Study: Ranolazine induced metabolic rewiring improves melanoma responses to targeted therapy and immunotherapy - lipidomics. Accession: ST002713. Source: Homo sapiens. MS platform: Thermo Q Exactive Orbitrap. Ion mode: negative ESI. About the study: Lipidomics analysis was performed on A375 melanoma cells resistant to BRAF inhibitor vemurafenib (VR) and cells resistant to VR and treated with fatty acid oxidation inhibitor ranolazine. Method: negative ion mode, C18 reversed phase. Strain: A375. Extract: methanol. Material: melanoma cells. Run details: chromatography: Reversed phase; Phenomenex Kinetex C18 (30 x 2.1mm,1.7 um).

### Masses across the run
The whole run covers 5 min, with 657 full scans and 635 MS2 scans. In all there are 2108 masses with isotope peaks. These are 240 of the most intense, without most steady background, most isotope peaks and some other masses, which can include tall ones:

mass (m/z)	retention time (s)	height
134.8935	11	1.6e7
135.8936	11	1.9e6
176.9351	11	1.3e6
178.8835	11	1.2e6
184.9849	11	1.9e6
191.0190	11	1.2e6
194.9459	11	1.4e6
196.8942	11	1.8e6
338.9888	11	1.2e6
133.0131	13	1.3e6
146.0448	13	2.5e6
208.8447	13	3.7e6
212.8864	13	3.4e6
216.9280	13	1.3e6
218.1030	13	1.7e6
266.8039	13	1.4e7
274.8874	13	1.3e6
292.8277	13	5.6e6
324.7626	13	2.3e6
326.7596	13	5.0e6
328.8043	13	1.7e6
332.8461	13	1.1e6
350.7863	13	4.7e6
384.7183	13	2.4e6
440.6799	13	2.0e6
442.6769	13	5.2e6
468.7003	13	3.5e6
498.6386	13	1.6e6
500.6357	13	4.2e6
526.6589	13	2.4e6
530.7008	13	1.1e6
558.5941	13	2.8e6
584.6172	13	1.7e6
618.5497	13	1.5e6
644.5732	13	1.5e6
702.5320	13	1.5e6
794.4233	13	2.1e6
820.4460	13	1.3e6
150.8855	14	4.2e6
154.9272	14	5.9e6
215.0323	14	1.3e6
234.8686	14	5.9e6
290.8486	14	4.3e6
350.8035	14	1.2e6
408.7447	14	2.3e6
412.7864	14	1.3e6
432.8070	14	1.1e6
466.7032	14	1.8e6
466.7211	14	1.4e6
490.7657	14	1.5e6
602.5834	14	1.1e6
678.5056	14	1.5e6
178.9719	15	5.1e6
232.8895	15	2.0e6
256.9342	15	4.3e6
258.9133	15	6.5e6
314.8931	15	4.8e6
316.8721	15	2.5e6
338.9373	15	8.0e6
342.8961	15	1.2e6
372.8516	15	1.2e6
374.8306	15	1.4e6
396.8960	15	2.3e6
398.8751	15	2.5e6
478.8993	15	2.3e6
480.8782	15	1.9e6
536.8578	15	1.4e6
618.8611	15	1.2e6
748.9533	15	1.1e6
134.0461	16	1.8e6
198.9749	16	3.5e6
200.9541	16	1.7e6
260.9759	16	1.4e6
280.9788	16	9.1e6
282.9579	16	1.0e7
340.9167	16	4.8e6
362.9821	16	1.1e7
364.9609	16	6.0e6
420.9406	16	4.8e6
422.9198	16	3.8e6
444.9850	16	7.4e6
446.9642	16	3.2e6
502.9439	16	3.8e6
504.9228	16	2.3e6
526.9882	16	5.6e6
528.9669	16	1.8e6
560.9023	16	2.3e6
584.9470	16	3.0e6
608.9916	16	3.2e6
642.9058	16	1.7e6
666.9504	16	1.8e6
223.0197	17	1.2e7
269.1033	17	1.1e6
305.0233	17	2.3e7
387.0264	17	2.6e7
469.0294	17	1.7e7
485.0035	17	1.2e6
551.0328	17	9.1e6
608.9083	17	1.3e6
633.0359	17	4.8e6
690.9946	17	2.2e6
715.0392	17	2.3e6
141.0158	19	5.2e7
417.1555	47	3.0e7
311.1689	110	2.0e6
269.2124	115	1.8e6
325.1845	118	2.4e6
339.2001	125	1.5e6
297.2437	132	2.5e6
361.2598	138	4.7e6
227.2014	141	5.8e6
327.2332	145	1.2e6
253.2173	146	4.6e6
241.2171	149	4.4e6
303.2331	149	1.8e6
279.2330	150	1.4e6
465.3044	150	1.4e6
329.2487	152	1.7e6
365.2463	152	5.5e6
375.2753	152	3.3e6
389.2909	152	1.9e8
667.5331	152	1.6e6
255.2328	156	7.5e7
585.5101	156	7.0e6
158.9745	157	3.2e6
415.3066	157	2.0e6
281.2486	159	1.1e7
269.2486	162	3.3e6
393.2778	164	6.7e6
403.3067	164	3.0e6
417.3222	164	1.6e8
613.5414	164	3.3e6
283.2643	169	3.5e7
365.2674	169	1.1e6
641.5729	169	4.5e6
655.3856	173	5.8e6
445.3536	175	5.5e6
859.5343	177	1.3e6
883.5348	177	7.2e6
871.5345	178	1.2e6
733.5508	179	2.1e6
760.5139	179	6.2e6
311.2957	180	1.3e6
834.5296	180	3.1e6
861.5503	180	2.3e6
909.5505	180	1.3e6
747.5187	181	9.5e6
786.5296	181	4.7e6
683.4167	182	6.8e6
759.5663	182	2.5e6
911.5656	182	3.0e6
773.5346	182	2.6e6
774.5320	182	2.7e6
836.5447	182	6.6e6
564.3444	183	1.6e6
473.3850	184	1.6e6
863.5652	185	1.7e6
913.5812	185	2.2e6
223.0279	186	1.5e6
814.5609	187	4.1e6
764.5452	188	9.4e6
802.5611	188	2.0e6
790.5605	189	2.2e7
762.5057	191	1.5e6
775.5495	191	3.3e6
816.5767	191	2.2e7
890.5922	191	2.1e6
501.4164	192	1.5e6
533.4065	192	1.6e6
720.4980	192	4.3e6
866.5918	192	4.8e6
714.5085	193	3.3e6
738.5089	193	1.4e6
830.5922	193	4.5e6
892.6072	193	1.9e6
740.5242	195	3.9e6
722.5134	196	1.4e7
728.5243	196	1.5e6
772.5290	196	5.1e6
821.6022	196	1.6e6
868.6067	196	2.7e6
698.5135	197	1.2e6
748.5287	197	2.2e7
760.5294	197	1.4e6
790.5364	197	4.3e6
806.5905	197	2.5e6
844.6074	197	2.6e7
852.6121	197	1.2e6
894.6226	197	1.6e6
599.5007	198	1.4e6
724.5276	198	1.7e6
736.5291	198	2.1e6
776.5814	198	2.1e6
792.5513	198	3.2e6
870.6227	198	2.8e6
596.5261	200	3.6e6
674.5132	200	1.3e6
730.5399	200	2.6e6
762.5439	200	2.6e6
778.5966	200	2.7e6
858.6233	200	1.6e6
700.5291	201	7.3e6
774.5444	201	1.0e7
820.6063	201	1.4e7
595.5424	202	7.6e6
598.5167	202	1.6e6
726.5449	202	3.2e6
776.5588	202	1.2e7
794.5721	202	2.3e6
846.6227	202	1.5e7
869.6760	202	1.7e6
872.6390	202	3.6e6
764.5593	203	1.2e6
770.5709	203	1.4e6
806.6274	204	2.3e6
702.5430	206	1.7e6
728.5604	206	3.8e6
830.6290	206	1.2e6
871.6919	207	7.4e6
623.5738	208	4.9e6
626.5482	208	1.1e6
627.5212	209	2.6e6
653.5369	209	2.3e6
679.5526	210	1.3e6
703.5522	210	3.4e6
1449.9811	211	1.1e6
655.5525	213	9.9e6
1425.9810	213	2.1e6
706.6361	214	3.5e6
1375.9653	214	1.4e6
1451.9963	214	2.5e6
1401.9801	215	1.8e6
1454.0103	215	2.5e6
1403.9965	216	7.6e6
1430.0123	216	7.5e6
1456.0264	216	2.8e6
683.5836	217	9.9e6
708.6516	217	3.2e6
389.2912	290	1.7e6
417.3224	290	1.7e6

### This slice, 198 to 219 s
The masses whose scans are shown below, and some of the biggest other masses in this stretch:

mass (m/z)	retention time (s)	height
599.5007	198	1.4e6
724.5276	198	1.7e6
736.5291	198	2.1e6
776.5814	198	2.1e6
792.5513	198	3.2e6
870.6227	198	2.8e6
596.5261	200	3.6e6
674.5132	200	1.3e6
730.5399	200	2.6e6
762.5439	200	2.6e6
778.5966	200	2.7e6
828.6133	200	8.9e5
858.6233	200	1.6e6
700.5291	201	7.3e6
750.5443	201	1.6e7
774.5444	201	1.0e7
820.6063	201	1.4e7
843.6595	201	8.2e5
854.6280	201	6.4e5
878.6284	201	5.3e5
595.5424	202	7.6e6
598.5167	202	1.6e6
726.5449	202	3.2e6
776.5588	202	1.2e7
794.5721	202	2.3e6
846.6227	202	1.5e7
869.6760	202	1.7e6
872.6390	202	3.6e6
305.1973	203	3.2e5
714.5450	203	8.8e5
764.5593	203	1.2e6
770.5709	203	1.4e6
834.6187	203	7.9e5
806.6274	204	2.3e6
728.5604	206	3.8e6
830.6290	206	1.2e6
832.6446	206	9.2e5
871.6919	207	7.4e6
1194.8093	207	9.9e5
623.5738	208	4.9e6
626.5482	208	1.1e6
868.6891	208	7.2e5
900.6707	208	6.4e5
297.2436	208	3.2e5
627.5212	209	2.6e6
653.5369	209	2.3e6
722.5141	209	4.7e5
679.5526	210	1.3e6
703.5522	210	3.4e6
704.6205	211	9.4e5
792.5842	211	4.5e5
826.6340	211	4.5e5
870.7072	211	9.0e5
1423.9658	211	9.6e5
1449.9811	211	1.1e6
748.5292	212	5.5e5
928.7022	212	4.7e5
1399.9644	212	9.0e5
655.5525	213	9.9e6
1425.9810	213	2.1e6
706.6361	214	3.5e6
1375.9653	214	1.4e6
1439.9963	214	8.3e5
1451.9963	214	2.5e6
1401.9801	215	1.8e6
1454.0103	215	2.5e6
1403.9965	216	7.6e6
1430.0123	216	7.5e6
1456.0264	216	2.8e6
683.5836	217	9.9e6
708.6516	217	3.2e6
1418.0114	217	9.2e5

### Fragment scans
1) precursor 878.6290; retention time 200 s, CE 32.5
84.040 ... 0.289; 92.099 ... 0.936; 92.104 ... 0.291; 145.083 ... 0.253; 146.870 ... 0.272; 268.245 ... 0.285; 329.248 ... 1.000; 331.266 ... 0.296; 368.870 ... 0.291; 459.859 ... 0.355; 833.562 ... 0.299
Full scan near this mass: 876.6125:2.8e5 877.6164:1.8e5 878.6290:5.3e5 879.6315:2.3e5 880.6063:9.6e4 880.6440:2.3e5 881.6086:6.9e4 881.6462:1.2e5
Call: Tentative composition C50H89NO9P-. Another ion of the same compound would help confirm this. Much of the strong signal is not assigned to this ion.

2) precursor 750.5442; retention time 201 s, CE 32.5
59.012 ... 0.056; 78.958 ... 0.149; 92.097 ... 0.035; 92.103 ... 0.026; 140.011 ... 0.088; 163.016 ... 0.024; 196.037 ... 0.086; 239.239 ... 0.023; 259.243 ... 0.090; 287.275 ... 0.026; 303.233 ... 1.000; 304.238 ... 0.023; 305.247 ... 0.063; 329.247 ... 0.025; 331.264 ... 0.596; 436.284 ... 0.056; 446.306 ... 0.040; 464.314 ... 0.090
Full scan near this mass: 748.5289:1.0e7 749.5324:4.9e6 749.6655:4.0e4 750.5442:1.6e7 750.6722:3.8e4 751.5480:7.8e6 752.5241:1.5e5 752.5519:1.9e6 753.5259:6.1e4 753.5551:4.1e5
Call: Peaks explained: 331.264 C22H35O2-, 303.233 C20H31O2-, 259.243 C19H31-. Likely the lipid PE O-38:5 (C43H78NO7P, [M-H]-).

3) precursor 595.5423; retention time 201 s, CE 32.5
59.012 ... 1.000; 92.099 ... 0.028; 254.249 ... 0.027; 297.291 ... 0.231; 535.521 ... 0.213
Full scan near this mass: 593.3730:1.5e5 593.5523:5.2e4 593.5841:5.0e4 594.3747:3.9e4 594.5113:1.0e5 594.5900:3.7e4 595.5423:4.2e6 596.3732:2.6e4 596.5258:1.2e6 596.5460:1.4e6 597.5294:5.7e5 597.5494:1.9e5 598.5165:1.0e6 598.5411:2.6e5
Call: Mass differences fit C2H4O2 to 535.521. Assigned product ions: 535.521 C34H67N2O2-, 297.291 C18H37N2O-. Tentative composition C36H71N2O4-.

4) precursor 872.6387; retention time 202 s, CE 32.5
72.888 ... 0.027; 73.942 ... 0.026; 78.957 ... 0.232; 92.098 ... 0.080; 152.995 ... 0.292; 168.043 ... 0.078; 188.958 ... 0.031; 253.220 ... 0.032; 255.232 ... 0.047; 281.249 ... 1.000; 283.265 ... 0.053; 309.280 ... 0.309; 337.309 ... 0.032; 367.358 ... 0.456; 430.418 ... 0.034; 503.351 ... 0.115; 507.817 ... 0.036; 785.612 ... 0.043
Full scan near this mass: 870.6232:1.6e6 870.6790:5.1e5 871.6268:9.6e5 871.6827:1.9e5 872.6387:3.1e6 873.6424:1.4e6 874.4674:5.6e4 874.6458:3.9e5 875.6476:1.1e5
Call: Fragments: 367.358 C24H47O2-, 309.280 C20H37O2-, 281.249 C18H33O2-. C48H91NO10P-; most likely C48H92NO10P as [M-H]-. No structure assigned. Class: Glycerophospholipids.

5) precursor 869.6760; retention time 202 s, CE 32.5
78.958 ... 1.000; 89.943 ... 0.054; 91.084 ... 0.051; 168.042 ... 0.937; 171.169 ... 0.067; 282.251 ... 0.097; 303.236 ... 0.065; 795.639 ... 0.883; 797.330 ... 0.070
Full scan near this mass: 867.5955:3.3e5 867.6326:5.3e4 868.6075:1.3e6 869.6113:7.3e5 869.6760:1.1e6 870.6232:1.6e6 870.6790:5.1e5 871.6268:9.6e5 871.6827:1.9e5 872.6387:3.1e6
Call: Peaks explained: 795.639 C46H88N2O6P-, 168.042 C4H11NO4P-. Composition C49H94N2O8P-; not identified further. Class: Sphingolipids.

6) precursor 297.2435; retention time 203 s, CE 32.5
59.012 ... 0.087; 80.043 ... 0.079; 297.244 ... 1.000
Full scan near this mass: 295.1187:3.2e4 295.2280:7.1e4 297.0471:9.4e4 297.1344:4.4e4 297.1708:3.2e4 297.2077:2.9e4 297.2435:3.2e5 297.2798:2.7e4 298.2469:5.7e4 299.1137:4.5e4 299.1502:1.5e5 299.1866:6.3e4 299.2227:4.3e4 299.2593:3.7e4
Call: Tentative composition C18H33O3-. A better scan would help confirm this.

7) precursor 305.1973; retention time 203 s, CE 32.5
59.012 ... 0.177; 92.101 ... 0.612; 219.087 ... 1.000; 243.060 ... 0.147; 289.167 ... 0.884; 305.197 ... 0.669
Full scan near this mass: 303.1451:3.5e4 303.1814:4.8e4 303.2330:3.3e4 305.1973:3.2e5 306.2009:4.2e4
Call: Tentative composition C15H29O6-. A better scan would help confirm this.

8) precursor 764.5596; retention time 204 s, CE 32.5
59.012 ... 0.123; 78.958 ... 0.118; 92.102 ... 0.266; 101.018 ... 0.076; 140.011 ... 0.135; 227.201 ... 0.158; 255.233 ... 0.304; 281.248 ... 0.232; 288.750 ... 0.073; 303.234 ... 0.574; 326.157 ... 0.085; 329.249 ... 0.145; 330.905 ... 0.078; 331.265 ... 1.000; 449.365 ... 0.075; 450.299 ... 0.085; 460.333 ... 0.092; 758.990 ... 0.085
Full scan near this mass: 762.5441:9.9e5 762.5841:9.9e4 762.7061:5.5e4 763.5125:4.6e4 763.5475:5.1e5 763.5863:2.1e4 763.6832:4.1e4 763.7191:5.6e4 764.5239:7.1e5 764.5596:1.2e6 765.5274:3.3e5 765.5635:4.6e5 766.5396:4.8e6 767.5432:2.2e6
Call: C44H79NO7P-; most likely C44H80NO7P as [M-H]-. No structure assigned.

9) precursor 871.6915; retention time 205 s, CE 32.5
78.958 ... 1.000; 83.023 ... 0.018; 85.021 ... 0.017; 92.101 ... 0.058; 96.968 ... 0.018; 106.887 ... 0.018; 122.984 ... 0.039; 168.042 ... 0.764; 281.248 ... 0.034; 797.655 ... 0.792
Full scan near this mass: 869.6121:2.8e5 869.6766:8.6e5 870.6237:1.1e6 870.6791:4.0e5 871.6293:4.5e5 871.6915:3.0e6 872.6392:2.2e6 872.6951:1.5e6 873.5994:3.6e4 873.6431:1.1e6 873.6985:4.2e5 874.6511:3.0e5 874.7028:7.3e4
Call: C49H96N2O8P-; most likely C47H93N2O6P as [M+CH3COO]-. No structure assigned. Class: Sphingolipids.

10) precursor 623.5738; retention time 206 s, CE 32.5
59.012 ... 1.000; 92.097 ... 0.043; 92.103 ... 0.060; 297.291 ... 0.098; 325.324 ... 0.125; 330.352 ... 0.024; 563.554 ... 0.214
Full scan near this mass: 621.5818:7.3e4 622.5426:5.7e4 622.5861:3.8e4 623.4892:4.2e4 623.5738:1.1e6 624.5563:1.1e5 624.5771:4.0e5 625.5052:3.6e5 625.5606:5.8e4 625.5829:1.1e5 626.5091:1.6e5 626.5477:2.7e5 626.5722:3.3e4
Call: Tentative composition C38H75N2O4-.

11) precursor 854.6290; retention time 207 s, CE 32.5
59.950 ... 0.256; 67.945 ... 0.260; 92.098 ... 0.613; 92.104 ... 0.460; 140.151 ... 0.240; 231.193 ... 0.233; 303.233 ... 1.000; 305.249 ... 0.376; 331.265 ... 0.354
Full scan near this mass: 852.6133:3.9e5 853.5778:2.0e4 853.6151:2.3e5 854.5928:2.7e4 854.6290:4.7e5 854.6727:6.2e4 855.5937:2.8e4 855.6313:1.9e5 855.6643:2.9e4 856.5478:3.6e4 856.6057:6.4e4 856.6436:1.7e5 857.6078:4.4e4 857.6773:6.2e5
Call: Tentative composition C46H90NNaO9P-. Another ion of the same compound would help confirm this. Much of the strong signal is not assigned to this ion.

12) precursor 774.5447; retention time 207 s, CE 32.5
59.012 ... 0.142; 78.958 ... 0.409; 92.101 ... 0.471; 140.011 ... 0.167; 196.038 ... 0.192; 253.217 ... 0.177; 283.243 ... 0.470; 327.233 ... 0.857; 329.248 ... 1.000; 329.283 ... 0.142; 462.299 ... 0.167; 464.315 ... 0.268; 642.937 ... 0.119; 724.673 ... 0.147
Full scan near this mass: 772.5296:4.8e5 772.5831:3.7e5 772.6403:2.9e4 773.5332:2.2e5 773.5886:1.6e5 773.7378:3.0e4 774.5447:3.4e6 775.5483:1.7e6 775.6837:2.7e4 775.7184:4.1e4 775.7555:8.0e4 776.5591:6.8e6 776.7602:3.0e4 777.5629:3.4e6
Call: Assigned product ions: 329.248 C22H33O2-, 327.233 C22H31O2-, 283.243 C21H31-. A weak lead: PE O-40:7, C45H78NO7P, [M-H]-.

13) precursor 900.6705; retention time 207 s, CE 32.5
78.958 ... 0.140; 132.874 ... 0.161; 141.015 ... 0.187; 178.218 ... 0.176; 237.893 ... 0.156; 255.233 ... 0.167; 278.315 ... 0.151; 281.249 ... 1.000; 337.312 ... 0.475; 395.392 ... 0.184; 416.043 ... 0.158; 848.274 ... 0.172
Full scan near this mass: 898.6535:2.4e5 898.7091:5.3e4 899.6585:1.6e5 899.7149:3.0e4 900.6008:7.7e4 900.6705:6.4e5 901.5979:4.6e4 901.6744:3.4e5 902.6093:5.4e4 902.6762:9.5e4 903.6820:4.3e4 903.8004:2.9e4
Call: Peaks explained: 337.312 C22H41O2-, 281.249 C18H33O2-, 255.233 C16H31O2-. Tentative composition C50H95NO10P-. Class: Glycerophospholipids.

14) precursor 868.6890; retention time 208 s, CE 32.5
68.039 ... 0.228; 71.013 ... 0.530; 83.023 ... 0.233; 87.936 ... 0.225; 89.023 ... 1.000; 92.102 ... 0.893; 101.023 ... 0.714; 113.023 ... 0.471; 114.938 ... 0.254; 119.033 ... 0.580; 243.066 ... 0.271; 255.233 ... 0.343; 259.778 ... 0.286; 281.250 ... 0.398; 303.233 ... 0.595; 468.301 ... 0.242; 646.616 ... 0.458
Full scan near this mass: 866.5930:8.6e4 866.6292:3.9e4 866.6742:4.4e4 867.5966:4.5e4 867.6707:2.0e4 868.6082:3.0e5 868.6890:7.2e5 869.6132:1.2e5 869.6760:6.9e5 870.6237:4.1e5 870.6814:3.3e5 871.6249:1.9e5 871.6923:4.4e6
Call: Assigned ions: 646.616 C42H80NO3-, 303.233 C20H31O2-. Tentative composition C50H94NO10-.

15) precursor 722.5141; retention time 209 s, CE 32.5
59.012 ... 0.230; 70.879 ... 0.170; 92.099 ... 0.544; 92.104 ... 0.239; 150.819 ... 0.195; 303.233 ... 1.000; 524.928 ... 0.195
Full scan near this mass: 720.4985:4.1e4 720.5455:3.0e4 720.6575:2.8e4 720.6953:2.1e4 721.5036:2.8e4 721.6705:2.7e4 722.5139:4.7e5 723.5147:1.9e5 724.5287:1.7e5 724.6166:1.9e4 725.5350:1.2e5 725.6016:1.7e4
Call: C41H73NO7P-; most likely C41H74NO7P as [M-H]-. No structure assigned. Much of the strong signal is not assigned to this ion.

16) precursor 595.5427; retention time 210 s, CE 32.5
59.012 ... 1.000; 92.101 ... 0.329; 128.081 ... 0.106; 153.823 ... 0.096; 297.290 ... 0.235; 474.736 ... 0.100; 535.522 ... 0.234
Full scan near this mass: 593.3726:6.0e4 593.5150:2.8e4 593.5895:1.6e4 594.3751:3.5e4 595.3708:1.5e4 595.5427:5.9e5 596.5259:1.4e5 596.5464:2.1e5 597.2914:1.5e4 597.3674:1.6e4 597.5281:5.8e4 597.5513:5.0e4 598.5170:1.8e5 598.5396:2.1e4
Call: Mass differences fit C2H4O2 to 535.522. Tentative composition C36H71N2O4-.

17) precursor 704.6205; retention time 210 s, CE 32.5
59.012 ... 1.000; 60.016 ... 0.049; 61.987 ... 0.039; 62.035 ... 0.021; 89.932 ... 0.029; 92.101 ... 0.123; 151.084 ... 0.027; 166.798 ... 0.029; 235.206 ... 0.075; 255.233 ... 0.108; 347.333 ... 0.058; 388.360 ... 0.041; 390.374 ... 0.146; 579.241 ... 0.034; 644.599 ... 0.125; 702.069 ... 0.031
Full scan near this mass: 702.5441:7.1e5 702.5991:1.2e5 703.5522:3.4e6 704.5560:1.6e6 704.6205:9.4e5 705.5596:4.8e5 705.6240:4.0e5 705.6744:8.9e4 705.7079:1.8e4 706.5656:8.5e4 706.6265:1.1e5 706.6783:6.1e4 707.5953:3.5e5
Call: Fragments: 644.599 C42H78NO3-, 390.374 C26H48NO-, 255.233 C16H31O2-, 235.206 C16H27O-. Tentative composition C44H82NO5-. The spectrum may be mixed.

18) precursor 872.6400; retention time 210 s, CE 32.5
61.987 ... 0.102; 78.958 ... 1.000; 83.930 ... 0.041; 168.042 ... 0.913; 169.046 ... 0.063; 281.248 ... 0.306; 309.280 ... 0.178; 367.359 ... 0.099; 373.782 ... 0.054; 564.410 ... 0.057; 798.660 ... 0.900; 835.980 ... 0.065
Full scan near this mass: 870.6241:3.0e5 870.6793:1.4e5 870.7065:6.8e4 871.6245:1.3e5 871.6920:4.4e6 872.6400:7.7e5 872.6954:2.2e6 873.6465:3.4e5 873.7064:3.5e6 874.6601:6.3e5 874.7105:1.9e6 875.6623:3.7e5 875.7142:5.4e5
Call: Composition C48H91NO10P-; not identified further. Another ion of the same compound would help confirm this. The spectrum may be mixed.

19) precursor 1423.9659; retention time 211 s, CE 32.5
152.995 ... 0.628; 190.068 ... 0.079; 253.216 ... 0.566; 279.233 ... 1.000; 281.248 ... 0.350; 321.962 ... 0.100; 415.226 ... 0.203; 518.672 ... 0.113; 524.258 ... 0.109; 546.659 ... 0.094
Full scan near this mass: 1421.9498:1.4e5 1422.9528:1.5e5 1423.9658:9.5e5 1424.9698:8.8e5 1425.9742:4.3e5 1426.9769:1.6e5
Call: Peaks explained: 279.233 C18H31O2-, 152.995 C3H6O5P-. C79H141O17P2-; most likely C79H142O17P2 as [M-H]-. No structure assigned.

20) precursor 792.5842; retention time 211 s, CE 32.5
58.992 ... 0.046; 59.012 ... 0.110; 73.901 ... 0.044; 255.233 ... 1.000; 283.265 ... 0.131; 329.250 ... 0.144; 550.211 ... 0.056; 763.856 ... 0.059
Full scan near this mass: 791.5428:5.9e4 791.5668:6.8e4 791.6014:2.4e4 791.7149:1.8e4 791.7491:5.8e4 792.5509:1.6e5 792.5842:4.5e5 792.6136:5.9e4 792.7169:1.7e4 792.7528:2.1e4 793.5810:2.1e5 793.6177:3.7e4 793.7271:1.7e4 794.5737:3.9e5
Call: Fragments: 283.265 C18H35O2-, 255.233 C16H31O2-. Likely the lipid HexCer 34:0;O4 (C40H79NO10, [M+CH3COO]-).

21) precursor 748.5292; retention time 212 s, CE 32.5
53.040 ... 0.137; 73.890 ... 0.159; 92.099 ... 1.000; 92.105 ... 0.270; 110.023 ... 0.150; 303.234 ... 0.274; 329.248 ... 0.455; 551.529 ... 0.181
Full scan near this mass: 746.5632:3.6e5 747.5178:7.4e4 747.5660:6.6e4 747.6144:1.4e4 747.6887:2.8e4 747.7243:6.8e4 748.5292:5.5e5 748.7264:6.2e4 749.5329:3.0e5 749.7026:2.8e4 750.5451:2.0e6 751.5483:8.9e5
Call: Assigned product ions: 329.248 C22H33O2-, 53.040 C4H5-. Tentative composition C43H75NO7P-. Much of the strong signal is not assigned to this ion.

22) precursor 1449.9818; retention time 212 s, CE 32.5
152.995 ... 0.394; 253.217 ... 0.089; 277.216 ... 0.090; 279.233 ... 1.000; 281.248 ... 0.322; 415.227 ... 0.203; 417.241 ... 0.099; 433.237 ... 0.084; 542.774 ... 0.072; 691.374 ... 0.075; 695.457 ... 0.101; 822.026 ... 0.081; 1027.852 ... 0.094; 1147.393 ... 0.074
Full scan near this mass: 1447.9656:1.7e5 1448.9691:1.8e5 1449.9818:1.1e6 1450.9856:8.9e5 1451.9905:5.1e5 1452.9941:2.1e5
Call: C81H143O17P2-; most likely C81H144O17P2 as [M-H]-. No structure assigned. Class: Glycerophospholipids. A better scan would help confirm this.

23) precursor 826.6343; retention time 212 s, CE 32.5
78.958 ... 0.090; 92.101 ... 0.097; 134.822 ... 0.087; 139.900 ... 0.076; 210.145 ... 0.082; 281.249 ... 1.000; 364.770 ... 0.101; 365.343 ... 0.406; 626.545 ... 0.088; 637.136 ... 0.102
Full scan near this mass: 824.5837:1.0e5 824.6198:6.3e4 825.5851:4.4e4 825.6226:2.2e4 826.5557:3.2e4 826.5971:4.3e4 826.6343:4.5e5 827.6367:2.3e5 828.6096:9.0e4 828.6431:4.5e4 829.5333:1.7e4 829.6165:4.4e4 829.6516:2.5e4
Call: C47H89NO8P-; most likely C47H90NO8P as [M-H]-. No structure assigned. Class: Glycerophospholipids. A better scan would help confirm this.

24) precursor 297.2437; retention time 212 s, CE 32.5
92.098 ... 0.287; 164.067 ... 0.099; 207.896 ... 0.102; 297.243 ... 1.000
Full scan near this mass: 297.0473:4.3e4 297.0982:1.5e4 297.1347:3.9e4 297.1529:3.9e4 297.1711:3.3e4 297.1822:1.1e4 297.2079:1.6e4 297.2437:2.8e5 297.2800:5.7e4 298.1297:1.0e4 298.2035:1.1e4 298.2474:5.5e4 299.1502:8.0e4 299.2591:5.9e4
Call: Composition C18H33O3-; not identified further.

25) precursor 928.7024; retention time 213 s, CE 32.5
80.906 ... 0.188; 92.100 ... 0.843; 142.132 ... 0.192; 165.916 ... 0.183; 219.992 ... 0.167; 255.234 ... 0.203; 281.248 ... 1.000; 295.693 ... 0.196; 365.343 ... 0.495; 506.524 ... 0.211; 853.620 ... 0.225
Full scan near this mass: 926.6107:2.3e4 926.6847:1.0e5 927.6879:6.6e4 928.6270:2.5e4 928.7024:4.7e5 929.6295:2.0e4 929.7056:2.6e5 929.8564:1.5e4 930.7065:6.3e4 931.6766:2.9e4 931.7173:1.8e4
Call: Assigned product ions: 365.343 C24H45O2-, 281.248 C18H33O2-. Tentative composition C52H99NO10P-.

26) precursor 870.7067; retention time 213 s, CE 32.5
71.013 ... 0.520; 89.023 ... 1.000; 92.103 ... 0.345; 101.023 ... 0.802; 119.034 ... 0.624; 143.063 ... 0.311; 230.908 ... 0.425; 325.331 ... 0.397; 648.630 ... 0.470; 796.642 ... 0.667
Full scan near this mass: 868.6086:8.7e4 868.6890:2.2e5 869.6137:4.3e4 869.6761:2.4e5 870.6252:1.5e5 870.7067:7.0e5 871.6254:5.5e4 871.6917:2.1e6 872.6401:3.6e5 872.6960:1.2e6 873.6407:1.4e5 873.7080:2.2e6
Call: Fragment formulas: 648.630 C42H82NO3-, 119.034 C4H7O4-. Composition C50H96NO10-; not identified further.

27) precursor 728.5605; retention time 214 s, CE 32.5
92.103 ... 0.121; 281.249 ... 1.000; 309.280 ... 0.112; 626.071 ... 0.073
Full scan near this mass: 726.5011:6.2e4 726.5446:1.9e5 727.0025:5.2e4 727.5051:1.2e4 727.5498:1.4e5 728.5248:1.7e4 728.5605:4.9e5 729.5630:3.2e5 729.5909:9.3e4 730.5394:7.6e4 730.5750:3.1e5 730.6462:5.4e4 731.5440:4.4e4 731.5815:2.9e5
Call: Fragments: 309.280 C20H37O2-, 281.249 C18H33O2-. Tentative composition C41H79NO7P-. Class: Glycerophospholipids.

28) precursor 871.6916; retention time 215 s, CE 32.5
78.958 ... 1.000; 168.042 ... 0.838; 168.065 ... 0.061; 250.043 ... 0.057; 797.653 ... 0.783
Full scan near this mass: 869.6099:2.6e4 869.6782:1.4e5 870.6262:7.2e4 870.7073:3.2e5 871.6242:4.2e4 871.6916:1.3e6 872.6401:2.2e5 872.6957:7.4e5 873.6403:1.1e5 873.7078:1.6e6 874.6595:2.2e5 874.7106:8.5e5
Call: Assigned ions: 797.653 C46H90N2O6P-, 168.042 C4H11NO4P-. C49H96N2O8P-; most likely C47H93N2O6P as [M+CH3COO]-. No structure assigned.

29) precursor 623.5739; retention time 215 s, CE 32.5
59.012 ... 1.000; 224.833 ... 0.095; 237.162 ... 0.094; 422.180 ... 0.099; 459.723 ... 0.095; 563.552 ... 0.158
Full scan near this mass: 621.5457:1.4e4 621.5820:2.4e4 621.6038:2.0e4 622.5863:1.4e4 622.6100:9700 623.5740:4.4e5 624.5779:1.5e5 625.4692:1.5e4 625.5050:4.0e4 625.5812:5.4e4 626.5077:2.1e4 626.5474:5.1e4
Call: Mass differences fit C2H4O2 to 563.552. Tentative composition C38H75N2O4-.

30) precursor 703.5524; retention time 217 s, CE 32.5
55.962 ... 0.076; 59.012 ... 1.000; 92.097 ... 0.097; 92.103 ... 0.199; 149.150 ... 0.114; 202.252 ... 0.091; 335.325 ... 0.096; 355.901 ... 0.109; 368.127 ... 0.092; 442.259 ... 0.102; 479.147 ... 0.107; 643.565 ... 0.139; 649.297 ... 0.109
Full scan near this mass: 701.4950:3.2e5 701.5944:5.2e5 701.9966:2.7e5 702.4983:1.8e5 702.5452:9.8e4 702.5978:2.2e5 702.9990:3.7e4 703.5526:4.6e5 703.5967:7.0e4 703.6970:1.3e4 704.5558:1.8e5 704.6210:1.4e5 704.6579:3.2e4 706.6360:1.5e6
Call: Tentative composition C43H75O7-.

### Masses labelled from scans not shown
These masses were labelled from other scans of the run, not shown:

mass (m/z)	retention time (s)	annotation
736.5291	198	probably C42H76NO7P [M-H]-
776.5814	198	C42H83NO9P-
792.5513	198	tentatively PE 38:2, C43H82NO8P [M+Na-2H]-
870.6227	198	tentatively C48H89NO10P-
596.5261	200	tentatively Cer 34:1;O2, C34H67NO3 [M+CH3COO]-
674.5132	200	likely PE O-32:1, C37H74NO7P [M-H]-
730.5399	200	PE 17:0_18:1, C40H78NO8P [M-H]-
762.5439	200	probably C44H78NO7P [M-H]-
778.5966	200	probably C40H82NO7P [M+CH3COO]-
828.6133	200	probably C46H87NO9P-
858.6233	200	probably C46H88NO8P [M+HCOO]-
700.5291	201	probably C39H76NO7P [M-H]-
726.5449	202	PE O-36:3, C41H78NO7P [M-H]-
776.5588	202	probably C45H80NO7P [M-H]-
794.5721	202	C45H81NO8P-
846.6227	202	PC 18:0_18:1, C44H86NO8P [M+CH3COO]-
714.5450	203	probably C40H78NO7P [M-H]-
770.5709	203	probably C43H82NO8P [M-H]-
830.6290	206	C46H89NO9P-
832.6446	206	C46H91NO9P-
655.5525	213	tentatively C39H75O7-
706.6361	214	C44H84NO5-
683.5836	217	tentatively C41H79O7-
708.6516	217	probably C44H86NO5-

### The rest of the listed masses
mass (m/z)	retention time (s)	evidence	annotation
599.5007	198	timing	probably [M+NO3]- of the molecule that gives 596.5261 (tentatively Cer 34:1;O2)
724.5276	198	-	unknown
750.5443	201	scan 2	likely PE O-38:5, C43H78NO7P [M-H]-
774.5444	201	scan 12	tentatively PE O-40:7, C45H78NO7P [M-H]-
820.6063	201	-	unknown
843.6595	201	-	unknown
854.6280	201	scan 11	tentatively C46H90NNaO9P- (the spectrum may be mixed)
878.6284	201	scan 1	tentatively C50H89NO9P- (the spectrum may be mixed)
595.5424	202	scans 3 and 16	tentatively C36H71N2O4-
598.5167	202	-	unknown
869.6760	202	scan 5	C49H94N2O8P-
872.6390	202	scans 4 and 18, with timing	probably [M+CH3COO]- of the molecule that gives 858.6233 (C46H88NO8P)
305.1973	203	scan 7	tentatively C15H29O6-
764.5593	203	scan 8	probably C44H80NO7P [M-H]-
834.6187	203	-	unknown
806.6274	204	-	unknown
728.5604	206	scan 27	tentatively C41H79NO7P-
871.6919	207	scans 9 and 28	probably C47H93N2O6P [M+CH3COO]-
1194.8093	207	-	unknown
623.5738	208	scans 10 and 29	tentatively C38H75N2O4-
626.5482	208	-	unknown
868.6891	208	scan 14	tentatively C50H94NO10-
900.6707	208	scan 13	tentatively C50H95NO10P-
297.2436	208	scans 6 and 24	tentatively C18H33O3-
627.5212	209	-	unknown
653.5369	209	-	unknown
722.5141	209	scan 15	probably C41H74NO7P [M-H]- (the spectrum may be mixed)
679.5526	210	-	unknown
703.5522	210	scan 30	tentatively C43H75O7-
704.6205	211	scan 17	tentatively C44H82NO5- (the spectrum may be mixed)
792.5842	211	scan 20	likely HexCer 34:0;O4, C40H79NO10 [M+CH3COO]-
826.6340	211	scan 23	probably C47H90NO8P [M-H]-
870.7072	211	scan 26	probably C50H96NO10-
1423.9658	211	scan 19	probably C79H142O17P2 [M-H]-
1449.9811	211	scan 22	probably C81H144O17P2 [M-H]-
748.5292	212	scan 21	tentatively C43H75NO7P- (the spectrum may be mixed)
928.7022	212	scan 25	tentatively C52H99NO10P-
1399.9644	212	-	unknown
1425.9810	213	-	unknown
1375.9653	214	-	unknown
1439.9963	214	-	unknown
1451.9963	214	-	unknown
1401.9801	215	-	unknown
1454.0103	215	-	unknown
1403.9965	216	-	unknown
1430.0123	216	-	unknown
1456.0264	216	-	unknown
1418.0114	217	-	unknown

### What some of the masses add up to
- At 200 s, 2 masses probably come from one molecule, tentatively Cer 34:1;O2 (C34H67NO3): 596.5261 [M+CH3COO]- and 599.5007 [M+NO3]-.
- At 200 s, 2 masses probably come from one molecule, C46H88NO8P: 858.6233 [M+HCOO]- and 872.6390 [M+CH3COO]-.